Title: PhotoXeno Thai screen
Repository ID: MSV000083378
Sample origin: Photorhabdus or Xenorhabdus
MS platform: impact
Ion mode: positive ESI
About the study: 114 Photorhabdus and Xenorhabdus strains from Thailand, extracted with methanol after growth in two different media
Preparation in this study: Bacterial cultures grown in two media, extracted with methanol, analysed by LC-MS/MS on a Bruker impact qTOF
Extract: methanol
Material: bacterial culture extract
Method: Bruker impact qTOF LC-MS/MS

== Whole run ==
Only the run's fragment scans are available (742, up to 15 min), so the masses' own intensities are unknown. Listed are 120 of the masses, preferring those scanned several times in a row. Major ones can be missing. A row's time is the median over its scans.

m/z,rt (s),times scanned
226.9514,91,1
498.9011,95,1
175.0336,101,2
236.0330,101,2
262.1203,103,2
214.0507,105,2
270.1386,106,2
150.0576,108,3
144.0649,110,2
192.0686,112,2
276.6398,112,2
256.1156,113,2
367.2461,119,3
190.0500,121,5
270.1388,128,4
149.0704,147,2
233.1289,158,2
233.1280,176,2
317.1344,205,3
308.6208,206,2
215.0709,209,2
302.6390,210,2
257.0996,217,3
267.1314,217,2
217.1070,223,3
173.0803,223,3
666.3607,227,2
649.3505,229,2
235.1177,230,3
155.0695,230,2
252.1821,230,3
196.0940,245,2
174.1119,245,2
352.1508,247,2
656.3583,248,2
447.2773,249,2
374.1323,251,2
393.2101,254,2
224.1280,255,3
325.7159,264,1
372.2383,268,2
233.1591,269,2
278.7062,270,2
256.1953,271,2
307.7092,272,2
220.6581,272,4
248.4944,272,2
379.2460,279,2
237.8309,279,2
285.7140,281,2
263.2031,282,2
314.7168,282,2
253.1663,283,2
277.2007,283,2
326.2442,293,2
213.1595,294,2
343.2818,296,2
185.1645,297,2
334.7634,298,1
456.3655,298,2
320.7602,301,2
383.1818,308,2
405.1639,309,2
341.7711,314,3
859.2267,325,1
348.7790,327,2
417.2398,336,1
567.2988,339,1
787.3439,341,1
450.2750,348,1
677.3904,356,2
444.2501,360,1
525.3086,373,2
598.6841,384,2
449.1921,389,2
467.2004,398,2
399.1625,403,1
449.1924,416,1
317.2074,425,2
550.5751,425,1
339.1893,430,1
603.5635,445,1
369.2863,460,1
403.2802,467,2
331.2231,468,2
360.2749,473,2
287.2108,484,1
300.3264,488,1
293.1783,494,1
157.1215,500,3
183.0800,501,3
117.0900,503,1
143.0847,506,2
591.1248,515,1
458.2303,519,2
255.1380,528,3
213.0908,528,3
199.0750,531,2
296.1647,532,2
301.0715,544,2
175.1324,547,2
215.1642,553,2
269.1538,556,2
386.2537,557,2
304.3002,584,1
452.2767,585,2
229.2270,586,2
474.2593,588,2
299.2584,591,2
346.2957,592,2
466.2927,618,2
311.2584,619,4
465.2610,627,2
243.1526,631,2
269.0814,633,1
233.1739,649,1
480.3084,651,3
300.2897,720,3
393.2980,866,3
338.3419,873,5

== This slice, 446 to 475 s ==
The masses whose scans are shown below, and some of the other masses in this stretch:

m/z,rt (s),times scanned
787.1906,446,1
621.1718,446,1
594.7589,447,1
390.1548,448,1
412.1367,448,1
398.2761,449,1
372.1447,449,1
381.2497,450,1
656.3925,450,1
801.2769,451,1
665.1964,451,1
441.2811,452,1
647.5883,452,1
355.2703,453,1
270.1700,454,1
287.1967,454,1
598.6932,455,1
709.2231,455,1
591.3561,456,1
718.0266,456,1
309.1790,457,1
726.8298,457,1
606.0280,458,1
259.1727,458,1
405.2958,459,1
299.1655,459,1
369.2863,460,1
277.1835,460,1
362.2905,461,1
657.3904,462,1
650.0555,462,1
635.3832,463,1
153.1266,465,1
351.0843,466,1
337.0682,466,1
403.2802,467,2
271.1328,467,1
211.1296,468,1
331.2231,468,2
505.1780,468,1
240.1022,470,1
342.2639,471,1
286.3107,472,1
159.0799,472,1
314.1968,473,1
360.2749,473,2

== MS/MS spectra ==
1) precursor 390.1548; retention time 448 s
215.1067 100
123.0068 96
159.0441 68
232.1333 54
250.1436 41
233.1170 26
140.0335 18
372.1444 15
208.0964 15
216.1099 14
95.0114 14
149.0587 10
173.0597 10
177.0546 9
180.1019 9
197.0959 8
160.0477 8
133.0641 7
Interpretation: C20H24NO7+; most likely C20H23NO7 as [M+H]+. No structure assigned.
Structure candidates for C20H23NO7 [M+H]+, most likely first:
  0.24 AI-77-F, CC(C)CC(NC(=O)C(O)C1C=CC(=O)O1)C1Cc2cccc(O)c2C(=O)O1
  0.03 CC(C)CC(NC(=O)C=C1C=CC(=O)O1)C(O)Cc1cccc(O)c1C(=O)O (in silico)
  0.73 none of these
Assigned peaks:
  m/z 95.0114 C5H3O2+
  m/z 133.0641 C9H9O+
  m/z 140.0335 C6H6NO3+
  m/z 149.0587 C9H9O2+
  m/z 159.0441 C10H7O2+
  m/z 173.0597 C11H9O2+
  m/z 177.0546 C10H9O3+
  m/z 180.1019 C10H14NO2+
  m/z 197.0959 C14H13O+
  m/z 208.0964 C11H14NO3+
  m/z 215.1067 C14H15O2+
  m/z 232.1333 C14H18NO2+
  m/z 233.1170 C14H17O3+
  m/z 250.1436 C14H20NO3+
  m/z 372.1444 C20H22NO6+ (loss of H2O)

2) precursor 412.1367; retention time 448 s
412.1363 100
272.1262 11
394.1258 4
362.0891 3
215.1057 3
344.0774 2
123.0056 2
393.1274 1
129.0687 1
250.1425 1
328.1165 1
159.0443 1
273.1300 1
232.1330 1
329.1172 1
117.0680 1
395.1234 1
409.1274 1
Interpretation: Elutes with scan 1, and the two masses fit one molecule, C20H23NO7, as [M+H]+ there and [M+Na]+ here. [M+Na]+ of C20H23NO7; best candidate, uncertain: AI-77-F, CC(C)CC(NC(=O)C(O)C1C=CC(=O)O1)C1Cc2cccc(O)c2C(=O)O1.
Structure candidates for C20H23NO7 [M+Na]+, most likely first:
  0.59 AI-77-F, CC(C)CC(NC(=O)C(O)C1C=CC(=O)O1)C1Cc2cccc(O)c2C(=O)O1
  0.03 CC(CO)CC(NC(=O)C(O)C1C=CC(=O)O1)C1Cc2ccccc2C(=O)O1 (in silico)
  0.38 none of these
Assigned peaks:
  m/z 129.0687 C10H9+
  m/z 159.0443 C10H7O2+
  m/z 215.1057 C14H15O2+
  m/z 232.1330 C14H18NO2+
  m/z 394.1258 C20H21NNaO6+ (loss of H2O)
  m/z 412.1363 C20H23NNaO7+ (precursor)

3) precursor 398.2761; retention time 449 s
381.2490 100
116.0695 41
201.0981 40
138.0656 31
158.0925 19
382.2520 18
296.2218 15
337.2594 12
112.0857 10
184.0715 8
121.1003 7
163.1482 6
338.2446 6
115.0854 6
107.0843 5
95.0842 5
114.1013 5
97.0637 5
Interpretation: Losses from the precursor: NH3 to 381.2490. Small ions: 163.1482 C12H19+, 116.0695 C5H10NO2+, 115.0854 C5H11N2O+. Formula candidates: C19H36N5O4+, score 0.25; C22H37N3NaO2+, score 0.11. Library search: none.

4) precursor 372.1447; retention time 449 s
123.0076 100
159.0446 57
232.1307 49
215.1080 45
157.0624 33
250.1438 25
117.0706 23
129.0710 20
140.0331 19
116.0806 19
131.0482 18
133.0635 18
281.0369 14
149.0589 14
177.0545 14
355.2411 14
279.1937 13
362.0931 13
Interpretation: Elutes with scan 1, and the two masses fit one molecule, C20H23NO7, as [M+H]+ there and [M+H-H2O]+ here. That would make the ion C20H22NO6+.
Assigned peaks:
  m/z 117.0706 C9H9+
  m/z 129.0710 C10H9+
  m/z 131.0482 C9H7O+
  m/z 133.0635 C9H9O+
  m/z 140.0331 C6H6NO3+
  m/z 149.0589 C9H9O2+
  m/z 157.0624 C11H9O+
  m/z 159.0446 C10H7O2+
  m/z 177.0545 C10H9O3+
  m/z 232.1307 C14H18NO2+

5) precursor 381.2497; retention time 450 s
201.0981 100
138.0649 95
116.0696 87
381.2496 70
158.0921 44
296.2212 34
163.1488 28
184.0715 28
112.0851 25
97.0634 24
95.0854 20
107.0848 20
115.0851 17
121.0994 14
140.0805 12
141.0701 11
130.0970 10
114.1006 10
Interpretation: Small ions: 163.1488 C12H19+, 116.0696 C5H10NO2+, 115.0851 C5H11N2O+. No confident formula. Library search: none.

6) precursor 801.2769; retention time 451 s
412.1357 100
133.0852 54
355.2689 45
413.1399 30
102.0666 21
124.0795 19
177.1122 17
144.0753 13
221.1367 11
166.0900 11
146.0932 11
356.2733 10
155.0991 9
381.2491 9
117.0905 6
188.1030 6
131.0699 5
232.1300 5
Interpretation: C40H46N2NaO14+; most likely C20H23NO7 as [2M+Na]+. No structure assigned. Another ion of the same compound would help confirm this.
Assigned peaks:
  m/z 117.0905 C6H13O2+
  m/z 131.0699 C6H11O3+
  m/z 133.0852 C6H13O3+
  m/z 146.0932 C8H13NNa+
  m/z 177.1122 C8H17O4+
  m/z 188.1030 C10H15NNaO+
  m/z 221.1367 C10H21O5+

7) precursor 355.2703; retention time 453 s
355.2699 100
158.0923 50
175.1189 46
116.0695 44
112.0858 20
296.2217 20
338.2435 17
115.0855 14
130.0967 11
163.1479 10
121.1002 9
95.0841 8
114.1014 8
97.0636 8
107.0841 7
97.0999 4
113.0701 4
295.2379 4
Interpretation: Composition C18H35N4O3+; not identified further.
Assigned peaks:
  m/z 95.0841 C7H11+
  m/z 97.0636 C6H9O+
  m/z 97.0999 C7H13+
  m/z 107.0841 C8H11+
  m/z 112.0858 C5H10N3+
  m/z 113.0701 C5H9N2O+
  m/z 114.1014 C5H12N3+
  m/z 115.0855 C5H11N2O+
  m/z 116.0695 C5H10NO2+
  m/z 121.1002 C9H13+
  m/z 130.0967 C5H12N3O+
  m/z 158.0923 C6H12N3O2+
  m/z 163.1479 C12H19+
  m/z 175.1189 C6H15N4O2+
  m/z 295.2379 C17H31N2O2+ (loss of CH4N2O)
  m/z 296.2217 C17H30NO3+ (loss of CH5N3)
  m/z 338.2435 C18H32N3O3+ (loss of NH3)
  m/z 355.2699 C18H35N4O3+ (precursor)

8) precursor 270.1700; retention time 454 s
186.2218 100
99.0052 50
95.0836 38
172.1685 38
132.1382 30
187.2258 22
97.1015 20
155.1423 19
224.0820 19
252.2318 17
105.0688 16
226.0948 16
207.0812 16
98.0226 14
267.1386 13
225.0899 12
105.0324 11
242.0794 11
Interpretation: Small ions: 132.1382 C7H18NO+, 97.1015 C7H13+. No confident formula. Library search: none.

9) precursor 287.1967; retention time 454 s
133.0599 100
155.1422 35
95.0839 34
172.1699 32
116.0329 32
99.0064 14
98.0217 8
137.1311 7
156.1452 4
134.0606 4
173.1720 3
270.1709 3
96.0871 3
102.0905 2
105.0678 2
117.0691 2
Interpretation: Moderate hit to Asn-C10:0, CCCCCCCCCC(=O)NC(CC(N)=O)C(=O)O; C14H26N2O4 as [M+H]+. The formula is firmer than the structure.
Assigned peaks:
  m/z 95.0839 C7H11+
  m/z 98.0217 C4H4NO2+
  m/z 99.0064 C4H3O3+
  m/z 102.0905 C5H12NO+
  m/z 105.0678 C8H9+
  m/z 116.0329 C4H6NO3+
  m/z 133.0599 C4H9N2O3+
  m/z 137.1311 C10H17+
  m/z 155.1422 C10H19O+
  m/z 172.1699 C10H22NO+
  m/z 270.1709 C14H24NO4+ (loss of NH3)

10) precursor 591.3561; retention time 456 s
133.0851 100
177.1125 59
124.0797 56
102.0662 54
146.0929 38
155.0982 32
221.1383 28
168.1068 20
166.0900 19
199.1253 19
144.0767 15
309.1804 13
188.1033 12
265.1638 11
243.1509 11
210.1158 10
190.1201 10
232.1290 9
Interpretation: [M+H]+ of C26H54O14; best candidate, uncertain: HO-PEG13-OH, OCCOCCOCCOCCOCCOCCOCCOCCOCCOCCOCCOCCOCCO. Likely class: Organooxygen compounds.
Structure candidates for C26H54O14 [M+H]+, most likely first:
  0.59 HO-PEG13-OH, OCCOCCOCCOCCOCCOCCOCCOCCOCCOCCOCCOCCOCCO
  0.41 none of these
Assigned peaks:
  m/z 133.0851 C6H13O3+
  m/z 177.1125 C8H17O4+
  m/z 221.1383 C10H21O5+
  m/z 265.1638 C12H25O6+
  m/z 309.1804 C21H25O2+

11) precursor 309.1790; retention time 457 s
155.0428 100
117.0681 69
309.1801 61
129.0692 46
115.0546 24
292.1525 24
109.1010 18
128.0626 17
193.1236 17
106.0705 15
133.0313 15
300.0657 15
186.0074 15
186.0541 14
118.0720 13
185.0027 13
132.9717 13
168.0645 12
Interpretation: Elutes with scan 9, and the two masses fit one molecule, C14H26N2O4, as [M+H]+ there and [M+Na]+ here. Without that clue: Losses from the precursor: NH3 to 292.1525. Formula candidates: C13H29N2O4S+, score 0.12. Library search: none.

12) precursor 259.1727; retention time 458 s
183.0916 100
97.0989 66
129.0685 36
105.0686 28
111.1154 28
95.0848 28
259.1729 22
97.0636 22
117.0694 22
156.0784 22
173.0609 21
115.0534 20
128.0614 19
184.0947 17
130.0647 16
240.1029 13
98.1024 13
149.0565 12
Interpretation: Small ions: 111.1154 C8H15+, 97.0989 C7H13+. No confident formula. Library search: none.

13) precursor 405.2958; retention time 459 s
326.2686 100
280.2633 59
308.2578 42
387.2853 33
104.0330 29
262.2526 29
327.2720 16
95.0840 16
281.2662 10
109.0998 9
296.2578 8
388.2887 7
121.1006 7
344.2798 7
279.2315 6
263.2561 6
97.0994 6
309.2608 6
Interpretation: C20H41N2O6+; most likely C20H40N2O6 as [M+H]+. No structure assigned.
Assigned peaks:
  m/z 95.0840 C7H11+
  m/z 97.0994 C7H13+
  m/z 104.0330 C3H6NO3+
  m/z 109.0998 C8H13+
  m/z 121.1006 C9H13+
  m/z 262.2526 C18H32N+
  m/z 279.2315 C18H31O2+
  m/z 280.2633 C18H34NO+
  m/z 296.2578 C18H34NO2+
  m/z 308.2578 C19H34NO2+
  m/z 326.2686 C19H36NO3+ (loss of CH5NO3)
  m/z 344.2798 C19H38NO4+ (loss of CH3NO2)
  m/z 387.2853 C20H39N2O5+ (loss of H2O)

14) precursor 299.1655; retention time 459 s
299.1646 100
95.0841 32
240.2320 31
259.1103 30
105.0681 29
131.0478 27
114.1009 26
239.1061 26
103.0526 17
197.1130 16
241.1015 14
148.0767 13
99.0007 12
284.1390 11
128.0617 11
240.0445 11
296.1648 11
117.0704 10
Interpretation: Composition C14H28NaO3S+; not identified further. Another ion of the same compound would help confirm this.

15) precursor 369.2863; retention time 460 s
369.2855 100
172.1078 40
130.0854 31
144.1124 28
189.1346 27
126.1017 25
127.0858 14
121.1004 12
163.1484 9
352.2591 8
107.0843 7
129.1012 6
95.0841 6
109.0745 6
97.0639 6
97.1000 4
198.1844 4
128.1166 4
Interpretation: C19H37N4O3+; most likely C19H36N4O3 as [M+H]+. No structure assigned.
Assigned peaks:
  m/z 95.0841 C7H11+
  m/z 97.0639 C6H9O+
  m/z 97.1000 C7H13+
  m/z 107.0843 C8H11+
  m/z 109.0745 C6H9N2+
  m/z 121.1004 C9H13+
  m/z 126.1017 C6H12N3+
  m/z 127.0858 C6H11N2O+
  m/z 128.1166 C6H14N3+
  m/z 129.1012 C6H13N2O+
  m/z 130.0854 C6H12NO2+
  m/z 144.1124 C6H14N3O+
  m/z 163.1484 C12H19+
  m/z 172.1078 C7H14N3O2+
  m/z 189.1346 C7H17N4O2+
  m/z 198.1844 C12H24NO+
  m/z 352.2591 C19H34N3O3+ (loss of NH3)
  m/z 369.2855 C19H37N4O3+ (precursor)

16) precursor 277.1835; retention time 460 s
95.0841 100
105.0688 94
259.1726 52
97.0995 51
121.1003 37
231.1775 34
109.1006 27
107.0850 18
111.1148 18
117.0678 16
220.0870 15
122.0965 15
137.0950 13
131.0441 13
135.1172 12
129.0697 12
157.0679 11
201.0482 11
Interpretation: C14H29O3S+; most likely C14H28O3S as [M+H]+. No structure assigned.
Assigned peaks:
  m/z 95.0841 C7H11+
  m/z 97.0995 C7H13+
  m/z 105.0688 C8H9+
  m/z 107.0850 C8H11+
  m/z 109.1006 C8H13+
  m/z 111.1148 C8H15+
  m/z 117.0678 C9H9+
  m/z 121.1003 C9H13+
  m/z 135.1172 C10H15+
  m/z 137.0950 C9H13O+
  m/z 231.1775 C13H27OS+ (loss of CH2O2)
  m/z 259.1726 C14H27O2S+ (loss of H2O)

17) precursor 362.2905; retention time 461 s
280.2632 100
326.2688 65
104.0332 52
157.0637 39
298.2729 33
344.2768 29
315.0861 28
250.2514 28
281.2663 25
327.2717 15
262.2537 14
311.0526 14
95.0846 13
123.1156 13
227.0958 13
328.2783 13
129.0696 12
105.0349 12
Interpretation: Losses from the precursor: 2 H2O to 326.2688, CH2O2 + H2O to 298.2729. Formula candidates: C19H40NO5+, score 0.69. If right, neutral C19H39NO5, [M+H]+. Assuming C19H40NO5+: assigned ions: 344.2768 C19H38NO4+, 326.2688 C19H36NO3+, 298.2729 C18H36NO2+, 280.2632 C18H34NO+, 262.2537 C18H32N+, 250.2514 C17H32N+, 129.0696 C10H9+, 123.1156 C9H15+, 104.0332 C3H6NO3+, 95.0846 C7H11+. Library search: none.

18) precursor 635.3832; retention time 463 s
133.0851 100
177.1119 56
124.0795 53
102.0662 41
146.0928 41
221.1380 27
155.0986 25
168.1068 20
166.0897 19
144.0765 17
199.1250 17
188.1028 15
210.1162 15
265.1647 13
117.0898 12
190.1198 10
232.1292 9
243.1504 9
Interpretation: [M+H]+ of C28H58O15; probably HO-PEG14-OH, OCCOCCOCCOCCOCCOCCOCCOCCOCCOCCOCCOCCOCCOCCO or a near isomer.
Structure candidates for C28H58O15 [M+H]+, most likely first:
  0.48 HO-PEG14-OH, OCCOCCOCCOCCOCCOCCOCCOCCOCCOCCOCCOCCOCCOCCO
  0.52 none of these
Assigned peaks:
  m/z 117.0898 C6H13O2+
  m/z 133.0851 C6H13O3+
  m/z 177.1119 C8H17O4+
  m/z 221.1380 C10H21O5+
  m/z 265.1647 C12H25O6+

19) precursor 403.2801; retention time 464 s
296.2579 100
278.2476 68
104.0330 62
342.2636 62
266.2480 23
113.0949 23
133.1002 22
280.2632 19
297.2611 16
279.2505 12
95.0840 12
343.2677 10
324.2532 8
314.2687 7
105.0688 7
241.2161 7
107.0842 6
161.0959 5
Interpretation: Small ions: 104.0330 C3H6NO3+. Formula candidates: C20H39N2O6+, score 0.11. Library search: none.

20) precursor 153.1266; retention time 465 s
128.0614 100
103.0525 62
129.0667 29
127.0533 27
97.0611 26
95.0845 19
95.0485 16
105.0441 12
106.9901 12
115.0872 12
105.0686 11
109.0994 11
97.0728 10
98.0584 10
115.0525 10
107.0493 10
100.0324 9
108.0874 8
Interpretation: Ion formula probably C10H17O+. Much of the strong signal is not assigned to this ion.

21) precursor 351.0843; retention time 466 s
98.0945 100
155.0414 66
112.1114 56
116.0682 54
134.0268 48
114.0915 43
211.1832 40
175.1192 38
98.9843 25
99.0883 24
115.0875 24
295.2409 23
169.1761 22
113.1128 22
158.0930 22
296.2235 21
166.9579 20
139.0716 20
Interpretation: Ion formula probably C18H16NaO6+. Another ion of the same compound would help confirm this. Much of the strong signal is not assigned to this ion.

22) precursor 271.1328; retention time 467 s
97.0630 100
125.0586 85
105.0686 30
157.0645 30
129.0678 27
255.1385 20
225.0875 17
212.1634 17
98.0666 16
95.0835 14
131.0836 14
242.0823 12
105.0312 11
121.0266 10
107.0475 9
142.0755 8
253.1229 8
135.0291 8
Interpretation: Ion formula probably C17H19O3+.
Assigned peaks:
  m/z 95.0835 C7H11+
  m/z 97.0630 C6H9O+
  m/z 105.0312 C7H5O+
  m/z 105.0686 C8H9+
  m/z 107.0475 C7H7O+
  m/z 121.0266 C7H5O2+
  m/z 125.0586 C7H9O2+
  m/z 129.0678 C10H9+
  m/z 131.0836 C10H11+
  m/z 157.0645 C11H9O+
  m/z 225.0875 C15H13O2+ (loss of C2H6O)
  m/z 253.1229 C17H17O2+ (loss of H2O)

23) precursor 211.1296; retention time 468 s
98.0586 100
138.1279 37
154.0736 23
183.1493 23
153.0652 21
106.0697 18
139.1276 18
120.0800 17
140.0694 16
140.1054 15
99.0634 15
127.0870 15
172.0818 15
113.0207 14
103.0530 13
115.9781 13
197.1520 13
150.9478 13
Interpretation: Small ions: 138.1279 C9H16N+. No confident formula. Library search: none.

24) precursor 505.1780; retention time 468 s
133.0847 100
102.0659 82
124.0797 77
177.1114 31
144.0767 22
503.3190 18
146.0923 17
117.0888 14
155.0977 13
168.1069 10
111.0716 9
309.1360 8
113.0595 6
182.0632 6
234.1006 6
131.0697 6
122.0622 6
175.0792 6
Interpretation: Ion formula probably C28H29N2O5S+. This scan alone may not settle the call.
Assigned peaks:
  m/z 113.0595 C6H9O2+
  m/z 117.0888 C6H13O2+
  m/z 122.0622 C4H12NOS+
  m/z 131.0697 C6H11O3+
  m/z 175.0792 C8H15O2S+
  m/z 182.0632 C9H12NOS+
  m/z 309.1360 C22H17N2+

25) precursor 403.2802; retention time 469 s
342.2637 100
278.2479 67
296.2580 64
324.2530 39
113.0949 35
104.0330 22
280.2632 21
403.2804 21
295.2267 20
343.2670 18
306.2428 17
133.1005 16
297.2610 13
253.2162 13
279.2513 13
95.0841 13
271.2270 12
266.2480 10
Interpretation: Small ions: 104.0330 C3H6NO3+. Formula candidates: C20H39N2O6+, score 0.09. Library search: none.

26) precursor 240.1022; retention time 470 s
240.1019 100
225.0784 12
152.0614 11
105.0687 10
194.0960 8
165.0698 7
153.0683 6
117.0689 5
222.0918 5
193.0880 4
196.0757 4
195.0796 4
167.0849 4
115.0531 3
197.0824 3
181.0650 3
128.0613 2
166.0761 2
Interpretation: Ion formula probably C15H14NO2+. This scan alone may not settle the call.
Assigned peaks:
  m/z 105.0687 C8H9+
  m/z 115.0531 C9H7+
  m/z 117.0689 C9H9+
  m/z 153.0683 C12H9+ (loss of C3H5NO2)
  m/z 165.0698 C13H9+ (loss of C2H5NO2)
  m/z 167.0849 C13H11+ (loss of C2H3NO2)
  m/z 181.0650 C13H9O+ (loss of C2H5NO)
  m/z 194.0960 C14H12N+ (loss of CH2O2)
  m/z 195.0796 C14H11O+ (loss of CH3NO)
  m/z 196.0757 C13H10NO+ (loss of C2H4O)
  m/z 222.0918 C15H12NO+ (loss of H2O)
  m/z 240.1019 C15H14NO2+ (precursor)

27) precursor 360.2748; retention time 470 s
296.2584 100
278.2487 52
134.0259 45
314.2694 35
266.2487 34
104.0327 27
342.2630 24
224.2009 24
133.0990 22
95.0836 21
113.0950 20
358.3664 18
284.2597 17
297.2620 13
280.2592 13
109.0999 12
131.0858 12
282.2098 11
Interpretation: C19H38NO5+; most likely C19H37NO5 as [M+H]+. No structure assigned.
Structure candidates for C19H37NO5 [M+H]+, most likely first:
  0.43 2-amino-3-hydroxy-2-(hydroxymethyl)-12-oxooctadecanoic acid, CCCCCCC(=O)CCCCCCCCC(O)C(N)(CO)C(=O)O
  0.03 CCCCCCCCCCCC=CCC(O)C(O)C(N)(CO)C(=O)O (in silico)
  0.54 none of these
Assigned peaks:
  m/z 95.0836 C7H11+
  m/z 104.0327 C3H6NO3+
  m/z 109.0999 C8H13+
  m/z 113.0950 C7H13O+
  m/z 131.0858 C10H11+
  m/z 133.0990 C10H13+
  m/z 224.2009 C14H26NO+
  m/z 266.2487 C17H32NO+ (loss of C2H6O4)
  m/z 278.2487 C18H32NO+
  m/z 280.2592 C18H34NO+ (loss of CH4O4)
  m/z 284.2597 C17H34NO2+ (loss of C2H4O3)
  m/z 296.2584 C18H34NO2+ (loss of CH2O2 + H2O)
  m/z 314.2694 C18H36NO3+ (loss of CH2O2)
  m/z 342.2630 C19H36NO4+ (loss of H2O)

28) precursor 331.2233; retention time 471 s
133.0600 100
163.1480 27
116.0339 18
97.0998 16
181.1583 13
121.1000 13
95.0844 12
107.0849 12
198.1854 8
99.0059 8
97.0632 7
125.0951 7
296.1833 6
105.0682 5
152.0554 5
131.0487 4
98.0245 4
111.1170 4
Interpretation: Ion formula probably C16H31N2O5+.
Assigned peaks:
  m/z 95.0844 C7H11+
  m/z 97.0632 C6H9O+
  m/z 97.0998 C7H13+
  m/z 99.0059 C4H3O3+
  m/z 105.0682 C8H9+
  m/z 107.0849 C8H11+
  m/z 116.0339 C4H6NO3+
  m/z 121.1000 C9H13+
  m/z 125.0951 C8H13O+
  m/z 131.0487 C9H7O+
  m/z 133.0600 C4H9N2O3+
  m/z 152.0554 C4H10NO5+
  m/z 163.1480 C12H19+
  m/z 181.1583 C12H21O+
  m/z 198.1854 C12H24NO+
  m/z 296.1833 C16H26NO4+ (loss of H2O + NH3)

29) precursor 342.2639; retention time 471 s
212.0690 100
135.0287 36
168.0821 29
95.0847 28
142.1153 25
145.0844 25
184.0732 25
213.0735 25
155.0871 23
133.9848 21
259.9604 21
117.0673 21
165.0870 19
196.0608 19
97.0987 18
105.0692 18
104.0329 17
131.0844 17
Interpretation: Ion formula probably C19H36NO4+. This scan alone may not settle the call. Much of the strong signal is not assigned to this ion.

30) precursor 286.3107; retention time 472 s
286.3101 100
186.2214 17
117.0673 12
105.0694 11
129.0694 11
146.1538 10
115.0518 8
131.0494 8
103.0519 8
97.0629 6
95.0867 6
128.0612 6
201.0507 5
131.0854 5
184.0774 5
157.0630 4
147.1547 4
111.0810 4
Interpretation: Small ions: 146.1538 C8H20NO+. Formula candidates: C18H40NO+, score 0.27. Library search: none.

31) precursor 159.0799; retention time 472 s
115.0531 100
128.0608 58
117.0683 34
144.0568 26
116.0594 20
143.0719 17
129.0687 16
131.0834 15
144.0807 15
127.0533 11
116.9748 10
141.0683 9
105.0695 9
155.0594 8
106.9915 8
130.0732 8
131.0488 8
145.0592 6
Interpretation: Composition C11H11O+; not identified further.
Assigned peaks:
  m/z 105.0695 C8H9+ (loss of C3H2O)
  m/z 115.0531 C9H7+ (loss of C2H4O)
  m/z 117.0683 C9H9+ (loss of C2H2O)
  m/z 127.0533 C10H7+ (loss of CH4O)
  m/z 129.0687 C10H9+ (loss of CH2O)
  m/z 131.0488 C9H7O+ (loss of C2H4)
  m/z 131.0834 C10H11+ (loss of CO)
  m/z 141.0683 C11H9+ (loss of H2O)

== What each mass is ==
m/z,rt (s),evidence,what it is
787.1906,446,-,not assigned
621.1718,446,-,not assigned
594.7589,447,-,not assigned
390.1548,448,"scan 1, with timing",probably [M+H]+ of the molecule that gives 412.1367 (tentatively AI-77-F)
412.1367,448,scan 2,"tentatively AI-77-F, C20H23NO7 [M+Na]+"
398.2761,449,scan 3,not assigned
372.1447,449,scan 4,tentatively C20H22NO6+
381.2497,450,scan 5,not assigned
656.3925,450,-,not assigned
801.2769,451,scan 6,probably C20H23NO7 [2M+Na]+
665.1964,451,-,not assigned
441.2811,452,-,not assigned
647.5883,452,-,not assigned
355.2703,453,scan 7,C18H35N4O3+
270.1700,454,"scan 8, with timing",probably [M+H-NH3]+ of the molecule that gives 287.1967 (tentatively Asn-C10:0 or an isomer)
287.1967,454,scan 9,"tentatively Asn-C10:0 or an isomer, C14H26N2O4 [M+H]+"
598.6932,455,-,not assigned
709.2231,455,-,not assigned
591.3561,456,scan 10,"tentatively HO-PEG13-OH, C26H54O14 [M+H]+, usually a lab contaminant"
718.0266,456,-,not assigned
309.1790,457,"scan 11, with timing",probably [M+Na]+ of the molecule that gives 287.1967 (tentatively Asn-C10:0 or an isomer)
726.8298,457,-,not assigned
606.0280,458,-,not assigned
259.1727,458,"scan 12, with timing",probably [M+H-H2O]+ of the molecule that gives 277.1835 (C14H28O3S)
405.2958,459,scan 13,probably C20H40N2O6 [M+H]+
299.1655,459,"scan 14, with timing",probably [M+Na]+ of the molecule that gives 277.1835 (C14H28O3S)
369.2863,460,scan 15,probably C19H36N4O3 [M+H]+
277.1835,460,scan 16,probably C14H28O3S [M+H]+
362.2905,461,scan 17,not assigned
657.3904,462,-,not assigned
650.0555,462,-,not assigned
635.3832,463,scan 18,"likely HO-PEG14-OH or an isomer, C28H58O15 [M+H]+, usually a lab contaminant"
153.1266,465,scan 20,tentatively C10H17O+ (the spectrum may be mixed)
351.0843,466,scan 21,tentatively C18H16NaO6+ (the spectrum may be mixed)
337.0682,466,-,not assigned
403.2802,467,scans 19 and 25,not assigned
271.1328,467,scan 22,tentatively C17H19O3+
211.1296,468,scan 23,not assigned
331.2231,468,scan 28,tentatively C16H31N2O5+
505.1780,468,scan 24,tentatively C28H29N2O5S+
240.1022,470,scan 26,tentatively C15H14NO2+
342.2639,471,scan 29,tentatively C19H36NO4+ (the spectrum may be mixed)
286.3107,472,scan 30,not assigned
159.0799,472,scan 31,C11H11O+
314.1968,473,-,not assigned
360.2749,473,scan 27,probably C19H37NO5 [M+H]+

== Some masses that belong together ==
- At 448 s, 2 masses probably come from one molecule, tentatively AI-77-F (C20H23NO7): 412.1367 [M+Na]+ and 390.1548 [M+H]+.
- At 454 s, 3 masses probably come from one molecule, tentatively Asn-C10:0 or an isomer (C14H26N2O4): 287.1967 [M+H]+, 309.1790 [M+Na]+ and 270.1700 [M+H-NH3]+.
- At 460 s, 3 masses probably come from one molecule, C14H28O3S: 277.1835 [M+H]+, 299.1655 [M+Na]+ and 259.1727 [M+H-H2O]+.